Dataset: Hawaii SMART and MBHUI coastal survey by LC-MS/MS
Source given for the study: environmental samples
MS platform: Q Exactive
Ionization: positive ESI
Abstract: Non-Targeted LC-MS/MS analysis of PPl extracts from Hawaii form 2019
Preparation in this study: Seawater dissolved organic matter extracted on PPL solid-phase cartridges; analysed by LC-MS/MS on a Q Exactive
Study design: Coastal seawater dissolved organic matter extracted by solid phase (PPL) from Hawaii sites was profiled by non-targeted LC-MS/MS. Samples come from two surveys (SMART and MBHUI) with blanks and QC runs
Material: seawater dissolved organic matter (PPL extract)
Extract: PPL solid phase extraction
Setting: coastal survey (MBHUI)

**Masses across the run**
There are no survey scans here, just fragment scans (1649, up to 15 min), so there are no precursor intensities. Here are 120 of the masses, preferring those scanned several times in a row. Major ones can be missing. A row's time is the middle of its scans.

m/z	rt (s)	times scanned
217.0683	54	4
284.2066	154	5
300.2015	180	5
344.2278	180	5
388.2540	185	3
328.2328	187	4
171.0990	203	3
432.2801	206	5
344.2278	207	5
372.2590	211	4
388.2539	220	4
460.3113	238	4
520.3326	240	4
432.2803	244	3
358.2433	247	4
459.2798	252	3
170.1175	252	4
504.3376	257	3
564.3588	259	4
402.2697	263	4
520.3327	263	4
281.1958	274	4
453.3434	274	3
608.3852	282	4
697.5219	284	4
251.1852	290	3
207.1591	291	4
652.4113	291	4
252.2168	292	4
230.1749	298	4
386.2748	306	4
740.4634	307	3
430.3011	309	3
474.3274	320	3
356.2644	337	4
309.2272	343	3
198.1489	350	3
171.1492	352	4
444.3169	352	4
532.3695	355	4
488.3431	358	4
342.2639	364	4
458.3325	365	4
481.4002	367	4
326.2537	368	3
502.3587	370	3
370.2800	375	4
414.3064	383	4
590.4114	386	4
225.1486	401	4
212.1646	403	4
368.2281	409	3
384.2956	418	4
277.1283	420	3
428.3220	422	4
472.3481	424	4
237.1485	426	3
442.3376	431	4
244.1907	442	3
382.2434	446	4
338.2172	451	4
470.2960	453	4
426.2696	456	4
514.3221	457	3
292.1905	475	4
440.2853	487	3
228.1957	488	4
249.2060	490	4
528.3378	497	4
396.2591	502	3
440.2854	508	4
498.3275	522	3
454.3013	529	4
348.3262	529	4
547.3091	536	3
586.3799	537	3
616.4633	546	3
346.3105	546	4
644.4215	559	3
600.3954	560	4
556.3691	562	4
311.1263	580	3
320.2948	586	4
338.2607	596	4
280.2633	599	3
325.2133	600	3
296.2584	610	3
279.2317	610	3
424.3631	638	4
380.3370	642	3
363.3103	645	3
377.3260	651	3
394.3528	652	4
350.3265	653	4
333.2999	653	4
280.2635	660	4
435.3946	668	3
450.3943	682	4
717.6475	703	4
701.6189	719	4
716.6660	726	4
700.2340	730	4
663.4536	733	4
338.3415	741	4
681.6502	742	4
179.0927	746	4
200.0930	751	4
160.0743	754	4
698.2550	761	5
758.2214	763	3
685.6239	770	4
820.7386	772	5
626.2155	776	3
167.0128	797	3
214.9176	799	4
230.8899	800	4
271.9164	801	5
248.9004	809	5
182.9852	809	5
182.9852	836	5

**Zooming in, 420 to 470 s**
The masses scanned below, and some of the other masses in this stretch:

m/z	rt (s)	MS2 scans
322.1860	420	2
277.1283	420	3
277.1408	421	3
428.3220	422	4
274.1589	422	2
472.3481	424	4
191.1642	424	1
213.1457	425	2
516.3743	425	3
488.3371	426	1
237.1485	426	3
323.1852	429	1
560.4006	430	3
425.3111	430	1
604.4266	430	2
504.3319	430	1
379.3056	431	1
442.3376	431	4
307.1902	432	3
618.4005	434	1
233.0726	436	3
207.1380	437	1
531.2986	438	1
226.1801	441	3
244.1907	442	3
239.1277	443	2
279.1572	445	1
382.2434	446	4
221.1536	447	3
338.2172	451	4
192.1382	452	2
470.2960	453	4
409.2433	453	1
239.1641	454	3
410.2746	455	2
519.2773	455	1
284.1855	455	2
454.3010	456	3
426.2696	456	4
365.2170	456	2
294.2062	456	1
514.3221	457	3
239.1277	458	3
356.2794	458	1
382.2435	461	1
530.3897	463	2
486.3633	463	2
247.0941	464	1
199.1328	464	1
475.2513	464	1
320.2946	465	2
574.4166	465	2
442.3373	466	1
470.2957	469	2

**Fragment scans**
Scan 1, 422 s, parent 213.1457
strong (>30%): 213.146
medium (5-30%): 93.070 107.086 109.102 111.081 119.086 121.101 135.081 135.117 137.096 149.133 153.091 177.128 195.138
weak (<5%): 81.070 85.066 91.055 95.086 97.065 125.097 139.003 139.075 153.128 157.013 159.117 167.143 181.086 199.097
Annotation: Small ions: 137.096 C9H13O+. Formula: undetermined. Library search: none.

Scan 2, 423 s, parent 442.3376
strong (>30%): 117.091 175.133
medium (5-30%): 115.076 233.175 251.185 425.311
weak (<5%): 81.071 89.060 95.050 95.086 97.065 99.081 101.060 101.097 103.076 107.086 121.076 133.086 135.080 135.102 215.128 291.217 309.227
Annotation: Likely PPG (7), CC(O)COC(C)COC(C)COC(C)COC(C)COC(C)COC(C)CO (C21H44O8, [M+NH4]+). Estimated probability 0.76. Likely class: Organooxygen compounds.
Possible structures for C21H44O8 [M+NH4]+ (probability): PPG (7), CC(O)COC(C)COC(C)COC(C)COC(C)COC(C)COC(C)CO 76%; CC(O)COCC(C)OCC(C)OCC(C)OCC(C)OCC(C)OCC(C)O 4%; not listed 20%
Peak assignments: 99.081 = C6H11O+; 115.076 = C6H11O2+; 117.091 = C6H13O2+; 175.133 = C9H19O3+; 233.175 = C12H25O4+; 251.185 = C12H27O5+

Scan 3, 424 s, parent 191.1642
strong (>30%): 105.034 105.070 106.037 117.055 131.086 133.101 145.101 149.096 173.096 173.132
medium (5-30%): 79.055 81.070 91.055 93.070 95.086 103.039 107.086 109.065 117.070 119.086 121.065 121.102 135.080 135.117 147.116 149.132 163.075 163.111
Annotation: Tentative composition C10H23O3+. This spectrum alone may not be enough to confirm it.

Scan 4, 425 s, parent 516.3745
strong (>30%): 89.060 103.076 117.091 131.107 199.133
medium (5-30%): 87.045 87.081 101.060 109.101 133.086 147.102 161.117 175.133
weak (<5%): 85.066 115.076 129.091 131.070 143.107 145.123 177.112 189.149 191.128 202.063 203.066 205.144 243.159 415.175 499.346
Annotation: C24H54NO10+; most likely C24H50O10 as [M+NH4]+. No structure assigned. Estimated probability 0.98. Likely class: Organooxygen compounds.
Possible structures for C24H50O10 [M+NH4]+ (probability): CC(C)OCCOCCOCCOCCOCCOCCOCCOCCOCCOC(C)C 9%; CCCOCCOCCOCCOCCOCCOCCOCCOCCOCCOCCC 3%; not listed 88%
Peak assignments: 87.045 = C4H7O2+; 87.081 = C5H11O+; 89.060 = C4H9O2+; 101.060 = C5H9O2+; 103.076 = C5H11O2+; 109.101 = C8H13+; 117.091 = C6H13O2+; 131.107 = C7H15O2+; 133.086 = C6H13O3+; 147.102 = C7H15O3+; 161.117 = C8H17O3+; 175.133 = C9H19O3+; 177.112 = C8H17O4+; 191.128 = C9H19O4+; 199.133 = C11H19O3+

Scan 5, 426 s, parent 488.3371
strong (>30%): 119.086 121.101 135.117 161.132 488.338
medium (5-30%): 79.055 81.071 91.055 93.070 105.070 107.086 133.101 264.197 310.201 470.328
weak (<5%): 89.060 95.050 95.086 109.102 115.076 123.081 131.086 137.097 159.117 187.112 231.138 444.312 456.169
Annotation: Ion formula C29H46NO5+; adduct and structure open. Estimated probability 1.00.
Peak assignments: 79.055 = C6H7+; 81.071 = C6H9+; 91.055 = C7H7+; 93.070 = C7H9+; 95.050 = C6H7O+; 95.086 = C7H11+; 105.070 = C8H9+; 107.086 = C8H11+; 119.086 = C9H11+; 121.101 = C9H13+; 123.081 = C8H11O+; 133.101 = C10H13+; 135.117 = C10H15+; 161.132 = C12H17+; 264.197 = C16H26NO2+; 470.328 = C29H44NO4+; 488.338 = C29H46NO5+ (precursor)

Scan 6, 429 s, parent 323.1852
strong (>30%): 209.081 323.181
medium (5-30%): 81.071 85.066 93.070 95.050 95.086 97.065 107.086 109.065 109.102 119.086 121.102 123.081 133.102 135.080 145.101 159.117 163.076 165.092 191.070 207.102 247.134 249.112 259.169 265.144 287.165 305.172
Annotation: Mass differences fit 2 H2O to 287.165, CH2O2 + H2O to 259.169. Small ions: 165.092 C10H13O2+, 159.117 C12H15+, 145.101 C11H13+, 133.102 C10H13+, 123.081 C8H11O+, 121.102 C9H13+, 119.086 C9H11+, 109.102 C8H13+, 109.065 C7H9O+, 107.086 C8H11+, 97.065 C6H9O+, 95.086 C7H11+, 95.050 C6H7O+, 93.070 C7H9+, 85.066 C5H9O+, 81.071 C6H9+. Formula: undetermined. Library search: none.

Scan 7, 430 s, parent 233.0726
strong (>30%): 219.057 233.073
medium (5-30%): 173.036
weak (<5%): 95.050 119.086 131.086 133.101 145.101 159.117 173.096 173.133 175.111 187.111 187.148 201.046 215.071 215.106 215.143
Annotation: Tentatively [methoxy(phenyl)phosphoryl]benzene, COP(=O)(c1ccccc1)c1ccccc1 (C13H13O2P, [M+H]+). Estimated probability 0.65.
Possible structures for C13H13O2P [M+H]+ (probability): [methoxy(phenyl)phosphoryl]benzene, COP(=O)(c1ccccc1)c1ccccc1 65%; not listed 35%
Peak assignments: 219.057 = C12H12O2P+; 233.073 = C13H14O2P+ (precursor)

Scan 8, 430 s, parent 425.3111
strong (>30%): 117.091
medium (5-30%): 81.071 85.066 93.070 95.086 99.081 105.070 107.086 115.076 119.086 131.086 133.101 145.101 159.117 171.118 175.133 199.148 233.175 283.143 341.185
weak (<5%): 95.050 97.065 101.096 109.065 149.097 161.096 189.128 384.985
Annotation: Elutes with scan 2, and the two masses fit one molecule, C21H44O8, as [M+NH4]+ there and [M+H]+ here. [M+H]+ of C21H44O8; probably PPG (7), CC(O)COC(C)COC(C)COC(C)COC(C)COC(C)COC(C)CO or a near isomer. Estimated probability 0.80. Likely class: Organooxygen compounds.
Possible structures for C21H44O8 [M+H]+ (probability): PPG (7), CC(O)COC(C)COC(C)COC(C)COC(C)COC(C)COC(C)CO 29%; CC(O)COCC(C)OCC(C)OCC(C)OCC(C)OCC(C)OCC(C)O 5%; OCCCOCCCOCCCOCCCOCCCOCCCOCCCO 4%; not listed 62%
Peak assignments: 81.071 = C6H9+; 85.066 = C5H9O+; 93.070 = C7H9+; 95.050 = C6H7O+; 95.086 = C7H11+; 97.065 = C6H9O+; 99.081 = C6H11O+; 101.096 = C6H13O+; 105.070 = C8H9+; 107.086 = C8H11+; 109.065 = C7H9O+; 115.076 = C6H11O2+; 117.091 = C6H13O2+; 119.086 = C9H11+; 131.086 = C10H11+; 133.101 = C10H13+; 145.101 = C11H13+; 149.097 = C10H13O+; 159.117 = C12H15+; 161.096 = C11H13O+; 171.118 = C13H15+; 175.133 = C9H19O3+; 189.128 = C13H17O+; 199.148 = C15H19+; 233.175 = C12H25O4+

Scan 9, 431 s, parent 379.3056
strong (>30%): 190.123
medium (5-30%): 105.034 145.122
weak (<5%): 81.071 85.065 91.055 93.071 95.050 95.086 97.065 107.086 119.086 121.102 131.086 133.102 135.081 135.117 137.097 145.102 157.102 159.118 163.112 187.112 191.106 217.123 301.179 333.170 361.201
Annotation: Tentative composition C20H43O6+. This spectrum alone may not be enough to confirm it. Much of the strong signal is not assigned to this ion.

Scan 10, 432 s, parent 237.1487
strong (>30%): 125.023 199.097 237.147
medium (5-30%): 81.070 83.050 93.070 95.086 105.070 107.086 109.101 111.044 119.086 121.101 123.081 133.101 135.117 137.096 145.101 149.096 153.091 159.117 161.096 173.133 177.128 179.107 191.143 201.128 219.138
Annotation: Mass differences fit H2O to 219.138, CH2O2 to 191.143, C2H4O2 to 177.128, CH2O2 + H2O to 173.133. Small ions: 173.133 C13H17+, 159.117 C12H15+, 149.096 C10H13O+, 145.101 C11H13+, 135.117 C10H15+, 133.101 C10H13+, 125.023 C6H5O3+, 123.081 C8H11O+, 121.101 C9H13+, 119.086 C9H11+, 111.044 C6H7O2+, 109.101 C8H13+, 107.086 C8H11+, 105.070 C8H9+, 95.086 C7H11+, 93.070 C7H9+, 83.050 C5H7O+, 81.070 C6H9+. Formula: undetermined. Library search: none.

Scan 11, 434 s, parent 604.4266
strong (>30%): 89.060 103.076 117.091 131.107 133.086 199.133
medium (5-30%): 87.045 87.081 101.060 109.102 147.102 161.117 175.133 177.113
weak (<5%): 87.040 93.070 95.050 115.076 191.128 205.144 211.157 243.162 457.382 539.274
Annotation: Tentative composition C28H62NO12+. This spectrum alone may not be enough to confirm it. Estimated probability 0.70.
Peak assignments: 87.045 = C4H7O2+; 87.081 = C5H11O+; 89.060 = C4H9O2+; 93.070 = C7H9+; 101.060 = C5H9O2+; 103.076 = C5H11O2+; 109.102 = C8H13+; 117.091 = C6H13O2+; 131.107 = C7H15O2+; 133.086 = C6H13O3+; 147.102 = C7H15O3+; 161.117 = C8H17O3+; 175.133 = C9H19O3+; 177.113 = C8H17O4+; 191.128 = C9H19O4+; 199.133 = C11H19O3+

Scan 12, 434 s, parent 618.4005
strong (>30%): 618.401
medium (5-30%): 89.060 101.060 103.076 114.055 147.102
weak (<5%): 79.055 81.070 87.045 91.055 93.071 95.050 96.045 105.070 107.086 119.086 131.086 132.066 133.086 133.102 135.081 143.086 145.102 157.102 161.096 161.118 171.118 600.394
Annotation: Tentative composition C35H56NO8+. Estimated probability 0.76.
Peak assignments: 79.055 = C6H7+; 81.070 = C6H9+; 87.045 = C4H7O2+; 91.055 = C7H7+; 93.071 = C7H9+; 95.050 = C6H7O+; 96.045 = C5H6NO+; 101.060 = C5H9O2+; 103.076 = C5H11O2+; 105.070 = C8H9+; 107.086 = C8H11+; 114.055 = C5H8NO2+; 119.086 = C9H11+; 131.086 = C10H11+; 132.066 = C5H10NO3+; 133.102 = C10H13+; 135.081 = C9H11O+; 143.086 = C11H11+; 145.102 = C11H13+; 147.102 = C7H15O3+; 157.102 = C12H13+; 161.096 = C11H13O+; 161.118 = C8H17O3+; 171.118 = C13H15+; 618.401 = C35H56NO8+ (precursor)

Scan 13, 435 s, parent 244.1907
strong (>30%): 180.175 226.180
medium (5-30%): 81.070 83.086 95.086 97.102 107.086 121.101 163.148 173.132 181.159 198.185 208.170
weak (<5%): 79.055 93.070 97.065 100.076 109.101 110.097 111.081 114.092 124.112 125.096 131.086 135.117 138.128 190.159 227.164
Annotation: C13H26NO3+; most likely C13H25NO3 as [M+H]+. No structure assigned. Estimated probability 0.99. Likely class: Fatty Acyls.
Possible structures for C13H25NO3 [M+H]+ (probability): 13-amino-13-oxotridecanoic acid, NC(=O)CCCCCCCCCCCC(=O)O (in silico) 21%; not listed 79%
Peak assignments: 81.070 = C6H9+; 83.086 = C6H11+; 93.070 = C7H9+; 95.086 = C7H11+; 97.102 = C7H13+; 107.086 = C8H11+; 121.101 = C9H13+; 163.148 = C12H19+; 173.132 = C13H17+; 180.175 = C12H22N+; 181.159 = C12H21O+; 198.185 = C12H24NO+; 208.170 = C13H22NO+; 226.180 = C13H24NO2+

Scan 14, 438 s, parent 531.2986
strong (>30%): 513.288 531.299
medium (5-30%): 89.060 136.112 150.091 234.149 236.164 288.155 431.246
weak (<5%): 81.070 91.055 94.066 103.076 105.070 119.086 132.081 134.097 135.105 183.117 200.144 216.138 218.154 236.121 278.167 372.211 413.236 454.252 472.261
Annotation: Mass differences fit H2O to 513.288. Small ions: 136.112 C9H14N+, 134.097 C9H12N+, 132.081 C9H10N+, 119.086 C9H11+, 105.070 C8H9+, 103.076 C5H11O2+, 94.066 C6H8N+, 91.055 C7H7+, 89.060 C4H9O2+, 81.070 C6H9+. Formula: undetermined. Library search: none.

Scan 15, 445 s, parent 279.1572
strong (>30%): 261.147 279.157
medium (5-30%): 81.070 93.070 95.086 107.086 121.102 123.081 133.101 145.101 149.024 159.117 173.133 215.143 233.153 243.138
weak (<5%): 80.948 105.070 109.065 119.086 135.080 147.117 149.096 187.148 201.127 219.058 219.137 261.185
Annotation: Tentative composition C14H24NaO4+. This scan alone may not settle the call. Estimated probability 0.70.
Peak assignments: 81.070 = C6H9+; 93.070 = C7H9+; 95.086 = C7H11+; 105.070 = C8H9+; 107.086 = C8H11+; 109.065 = C7H9O+; 119.086 = C9H11+; 121.102 = C9H13+; 123.081 = C8H11O+; 133.101 = C10H13+; 135.080 = C9H11O+; 145.101 = C11H13+; 147.117 = C11H15+; 149.096 = C10H13O+; 159.117 = C12H15+; 173.133 = C13H17+; 187.148 = C14H19+; 219.137 = C12H20NaO2+; 261.147 = C14H22NaO3+; 279.157 = C14H24NaO4+ (precursor)

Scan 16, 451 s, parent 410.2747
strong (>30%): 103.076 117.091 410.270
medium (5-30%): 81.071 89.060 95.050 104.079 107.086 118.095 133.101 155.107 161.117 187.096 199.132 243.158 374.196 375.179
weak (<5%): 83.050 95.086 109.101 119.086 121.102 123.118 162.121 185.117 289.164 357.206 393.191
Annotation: Formula candidates: C19H40NO8+ 0.55. Assuming C19H40NO8+: assigned ions: 187.096 C9H15O4+, 185.117 C10H17O3+, 161.117 C8H17O3+, 155.107 C9H15O2+, 133.101 C10H13+, 121.102 C9H13+, 117.091 C6H13O2+, 109.101 C8H13+, 107.086 C8H11+, 103.076 C5H11O2+, 95.086 C7H11+, 95.050 C6H7O+, 89.060 C4H9O2+, 83.050 C5H7O+, 81.071 C6H9+. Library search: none.

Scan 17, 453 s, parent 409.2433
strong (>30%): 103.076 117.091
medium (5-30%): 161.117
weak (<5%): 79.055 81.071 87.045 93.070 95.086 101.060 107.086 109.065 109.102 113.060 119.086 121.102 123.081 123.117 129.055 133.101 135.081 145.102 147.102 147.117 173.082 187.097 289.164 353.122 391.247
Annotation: Ion formula C19H37O9+; adduct and structure open. Another ion of the same compound would help confirm this. Estimated probability 0.96.
Peak assignments: 103.076 = C5H11O2+; 117.091 = C6H13O2+; 161.117 = C8H17O3+

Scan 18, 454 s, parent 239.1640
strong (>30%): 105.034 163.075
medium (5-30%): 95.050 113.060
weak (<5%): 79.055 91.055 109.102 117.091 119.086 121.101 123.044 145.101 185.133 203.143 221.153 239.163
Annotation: C14H23O3+; most likely C14H22O3 as [M+H]+. No structure assigned. Estimated probability 0.85.
Peak assignments: 95.050 = C6H7O+; 105.034 = C7H5O+; 113.060 = C6H9O2+; 239.163 = C14H23O3+ (precursor)

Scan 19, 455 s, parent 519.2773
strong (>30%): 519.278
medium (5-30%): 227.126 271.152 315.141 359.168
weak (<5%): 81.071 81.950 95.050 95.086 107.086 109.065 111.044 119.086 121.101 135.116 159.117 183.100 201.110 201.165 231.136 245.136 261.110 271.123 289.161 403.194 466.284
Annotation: C23H44NaO11+; most likely C23H44O11 as [M+Na]+. No structure assigned. Another ion of the same compound would help confirm this. Estimated probability 0.89.
Peak assignments: 81.071 = C6H9+; 95.050 = C6H7O+; 95.086 = C7H11+; 107.086 = C8H11+; 109.065 = C7H9O+; 111.044 = C6H7O2+; 119.086 = C9H11+; 121.101 = C9H13+; 159.117 = C12H15+; 183.100 = C8H16NaO3+; 201.110 = C8H18NaO4+; 201.165 = C15H21+; 227.126 = C10H20NaO4+; 245.136 = C10H22NaO5+; 271.152 = C12H24NaO5+; 359.168 = C15H28NaO8+; 403.194 = C17H32NaO9+; 519.278 = C23H44NaO11+ (precursor)

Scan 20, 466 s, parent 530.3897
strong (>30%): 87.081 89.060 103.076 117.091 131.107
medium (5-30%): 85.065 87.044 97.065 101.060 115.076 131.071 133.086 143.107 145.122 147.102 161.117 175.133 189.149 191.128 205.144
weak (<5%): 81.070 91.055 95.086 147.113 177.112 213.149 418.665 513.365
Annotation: C25H56NO10+; most likely C25H52O10 as [M+NH4]+. No structure assigned. Estimated probability 0.96.
Possible structures for C25H52O10 [M+NH4]+ (probability): CCCCOCCOCCOCCOCCOCCOCCOCCOCCOCCOC(C)C 16%; CCCCOCCOCCOCCOCCOCCOCCOCCOCCOCCOCCC (in silico) 5%; not listed 79%
Peak assignments: 81.070 = C6H9+; 85.065 = C5H9O+; 87.044 = C4H7O2+; 87.081 = C5H11O+; 89.060 = C4H9O2+; 95.086 = C7H11+; 97.065 = C6H9O+; 101.060 = C5H9O2+; 103.076 = C5H11O2+; 115.076 = C6H11O2+; 117.091 = C6H13O2+; 131.071 = C6H11O3+; 131.107 = C7H15O2+; 133.086 = C6H13O3+; 143.107 = C8H15O2+; 145.122 = C8H17O2+; 147.102 = C7H15O3+; 161.117 = C8H17O3+; 175.133 = C9H19O3+; 189.149 = C10H21O3+; 191.128 = C9H19O4+; 205.144 = C10H21O4+; 213.149 = C12H21O3+; 513.365 = C25H53O10+

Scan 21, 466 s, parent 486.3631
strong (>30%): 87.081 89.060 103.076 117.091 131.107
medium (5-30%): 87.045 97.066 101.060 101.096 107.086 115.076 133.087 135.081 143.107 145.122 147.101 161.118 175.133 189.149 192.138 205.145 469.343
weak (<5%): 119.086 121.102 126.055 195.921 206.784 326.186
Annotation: C23H52NO9+; most likely C23H48O9 as [M+NH4]+. No structure assigned. Estimated probability 0.99.
Possible structures for C23H48O9 [M+NH4]+ (probability): CCCCOCCOCCOCCOCCOCCOCCOCCOCCOCCC (in silico) 9%; CCCCOCCOCCOCCOCCOCCOCCOCCOCCOC(C)C 8%; not listed 83%
Peak assignments: 87.045 = C4H7O2+; 87.081 = C5H11O+; 89.060 = C4H9O2+; 101.060 = C5H9O2+; 101.096 = C6H13O+; 103.076 = C5H11O2+; 107.086 = C8H11+; 115.076 = C6H11O2+; 117.091 = C6H13O2+; 119.086 = C9H11+; 131.107 = C7H15O2+; 133.087 = C6H13O3+; 135.081 = C9H11O+; 143.107 = C8H15O2+; 145.122 = C8H17O2+; 147.101 = C7H15O3+; 161.118 = C8H17O3+; 175.133 = C9H19O3+; 189.149 = C10H21O3+; 192.138 = C12H18NO+; 205.145 = C10H21O4+

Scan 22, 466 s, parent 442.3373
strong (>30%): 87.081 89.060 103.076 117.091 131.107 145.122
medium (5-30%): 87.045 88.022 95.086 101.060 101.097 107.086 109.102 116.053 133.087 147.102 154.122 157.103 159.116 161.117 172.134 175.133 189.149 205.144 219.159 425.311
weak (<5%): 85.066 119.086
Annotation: C21H48NO8+; most likely C21H44O8 as [M+NH4]+. No structure assigned. Estimated probability 0.98. Likely class: Organooxygen compounds.
Peak assignments: 85.066 = C5H9O+; 87.045 = C4H7O2+; 87.081 = C5H11O+; 89.060 = C4H9O2+; 95.086 = C7H11+; 101.060 = C5H9O2+; 101.097 = C6H13O+; 103.076 = C5H11O2+; 107.086 = C8H11+; 109.102 = C8H13+; 117.091 = C6H13O2+; 119.086 = C9H11+; 131.107 = C7H15O2+; 133.087 = C6H13O3+; 145.122 = C8H17O2+; 147.102 = C7H15O3+; 154.122 = C9H16NO+; 161.117 = C8H17O3+; 172.134 = C9H18NO2+; 175.133 = C9H19O3+; 189.149 = C10H21O3+; 205.144 = C10H21O4+; 219.159 = C11H23O4+; 425.311 = C21H45O8+

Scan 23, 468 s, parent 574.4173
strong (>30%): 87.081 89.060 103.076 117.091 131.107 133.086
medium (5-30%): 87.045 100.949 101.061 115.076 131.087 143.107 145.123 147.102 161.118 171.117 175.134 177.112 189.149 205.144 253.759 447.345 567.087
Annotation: C27H60NO11+; most likely C27H56O11 as [M+NH4]+. No structure assigned. Estimated probability 0.96.
Possible structures for C27H56O11 [M+NH4]+ (probability): CCCCOCCOCCOCCOCCOCCOCCOCCOCCOCCOCCOCCC 16%; CCCCOCCOCCOCCOCCOCCOCCOCCOCCOCCOCCOC(C)C 7%; not listed 77%
Peak assignments: 87.045 = C4H7O2+; 87.081 = C5H11O+; 89.060 = C4H9O2+; 101.061 = C5H9O2+; 103.076 = C5H11O2+; 115.076 = C6H11O2+; 117.091 = C6H13O2+; 131.087 = C10H11+; 131.107 = C7H15O2+; 133.086 = C6H13O3+; 143.107 = C8H15O2+; 145.123 = C8H17O2+; 147.102 = C7H15O3+; 161.118 = C8H17O3+; 171.117 = C13H15+; 175.134 = C9H19O3+; 177.112 = C8H17O4+; 189.149 = C10H21O3+; 205.144 = C10H21O4+

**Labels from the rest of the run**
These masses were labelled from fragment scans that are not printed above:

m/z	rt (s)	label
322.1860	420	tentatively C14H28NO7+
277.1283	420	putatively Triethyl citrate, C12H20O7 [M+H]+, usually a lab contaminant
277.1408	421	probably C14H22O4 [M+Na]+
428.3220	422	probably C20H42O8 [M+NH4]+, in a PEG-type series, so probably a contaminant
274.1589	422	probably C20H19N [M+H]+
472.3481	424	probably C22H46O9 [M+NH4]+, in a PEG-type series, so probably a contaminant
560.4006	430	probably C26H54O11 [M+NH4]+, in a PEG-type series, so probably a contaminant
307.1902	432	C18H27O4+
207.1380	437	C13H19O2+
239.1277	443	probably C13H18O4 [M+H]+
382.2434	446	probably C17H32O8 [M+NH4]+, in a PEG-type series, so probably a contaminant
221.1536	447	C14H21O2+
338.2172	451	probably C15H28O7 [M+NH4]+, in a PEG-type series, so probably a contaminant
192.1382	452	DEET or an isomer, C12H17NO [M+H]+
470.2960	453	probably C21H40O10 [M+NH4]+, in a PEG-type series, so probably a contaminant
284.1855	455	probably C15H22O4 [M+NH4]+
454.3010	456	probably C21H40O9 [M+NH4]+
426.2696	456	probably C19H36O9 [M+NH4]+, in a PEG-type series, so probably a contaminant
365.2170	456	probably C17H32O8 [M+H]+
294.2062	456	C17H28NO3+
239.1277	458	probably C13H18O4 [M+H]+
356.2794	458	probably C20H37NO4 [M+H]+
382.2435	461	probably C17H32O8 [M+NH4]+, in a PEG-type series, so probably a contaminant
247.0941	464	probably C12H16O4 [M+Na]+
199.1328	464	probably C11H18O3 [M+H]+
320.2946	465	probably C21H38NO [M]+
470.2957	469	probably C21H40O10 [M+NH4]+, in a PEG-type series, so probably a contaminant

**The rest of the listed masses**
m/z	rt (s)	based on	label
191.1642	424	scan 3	tentatively C10H23O3+
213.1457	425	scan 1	unlabelled
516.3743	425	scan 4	probably C24H50O10 [M+NH4]+, in a PEG-type series, so probably a contaminant
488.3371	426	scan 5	C29H46NO5+
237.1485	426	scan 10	unlabelled
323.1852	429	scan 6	unlabelled
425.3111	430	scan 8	likely PPG (7) or an isomer, C21H44O8 [M+H]+, usually a lab contaminant
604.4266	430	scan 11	tentatively C28H62NO12+, in a PEG-type series, so probably a contaminant
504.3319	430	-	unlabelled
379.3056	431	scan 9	tentatively C20H43O6+ (the spectrum may be mixed)
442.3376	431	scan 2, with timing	probably [M+NH4]+ of the molecule that gives 425.3111 (likely PPG (7) or an isomer), usually a lab contaminant
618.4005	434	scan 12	tentatively C35H56NO8+
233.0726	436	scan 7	tentatively [methoxy(phenyl)phosphoryl]benzene, C13H13O2P [M+H]+, usually a lab contaminant
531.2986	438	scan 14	unlabelled
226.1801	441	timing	probably [M+H-H2O]+ of the molecule that gives 244.1907 (C13H25NO3)
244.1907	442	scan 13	probably C13H25NO3 [M+H]+
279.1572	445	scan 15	tentatively C14H24NaO4+
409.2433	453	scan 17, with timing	probably [M+H]+ of the molecule that gives 426.2696 (C19H36O9), in a PEG-type series, so probably a contaminant
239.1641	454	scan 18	probably C14H22O3 [M+H]+
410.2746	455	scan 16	unlabelled
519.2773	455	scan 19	probably C23H44O11 [M+Na]+
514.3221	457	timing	probably [M+NH4]+ of the molecule that gives 519.2773 (C23H44O11)
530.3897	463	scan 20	probably C25H52O10 [M+NH4]+
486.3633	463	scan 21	probably C23H48O9 [M+NH4]+
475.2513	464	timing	probably [M+Na]+ of the molecule that gives 470.2957 (C21H40O10), in a PEG-type series, so probably a contaminant
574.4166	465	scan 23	probably C27H56O11 [M+NH4]+
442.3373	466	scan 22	probably C21H44O8 [M+NH4]+

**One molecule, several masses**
- At 430 s, 2 masses probably come from one molecule, likely PPG (7) or an isomer (C21H44O8), usually a lab contaminant: 425.3111 [M+H]+ and 442.3376 [M+NH4]+.
- At 442 s, 2 masses probably come from one molecule, C13H25NO3: 244.1907 [M+H]+ and 226.1801 [M+H-H2O]+.
- At 455 s, 2 masses probably come from one molecule, C23H44O11: 519.2773 [M+Na]+ and 514.3221 [M+NH4]+.
- At 456 s, 2 masses probably come from one molecule, C19H36O9, in a PEG-type series, so probably a contaminant: 426.2696 [M+NH4]+ and 409.2433 [M+H]+.
- At 469 s, 2 masses probably come from one molecule, C21H40O10, in a PEG-type series, so probably a contaminant: 470.2957 [M+NH4]+ and 475.2513 [M+Na]+.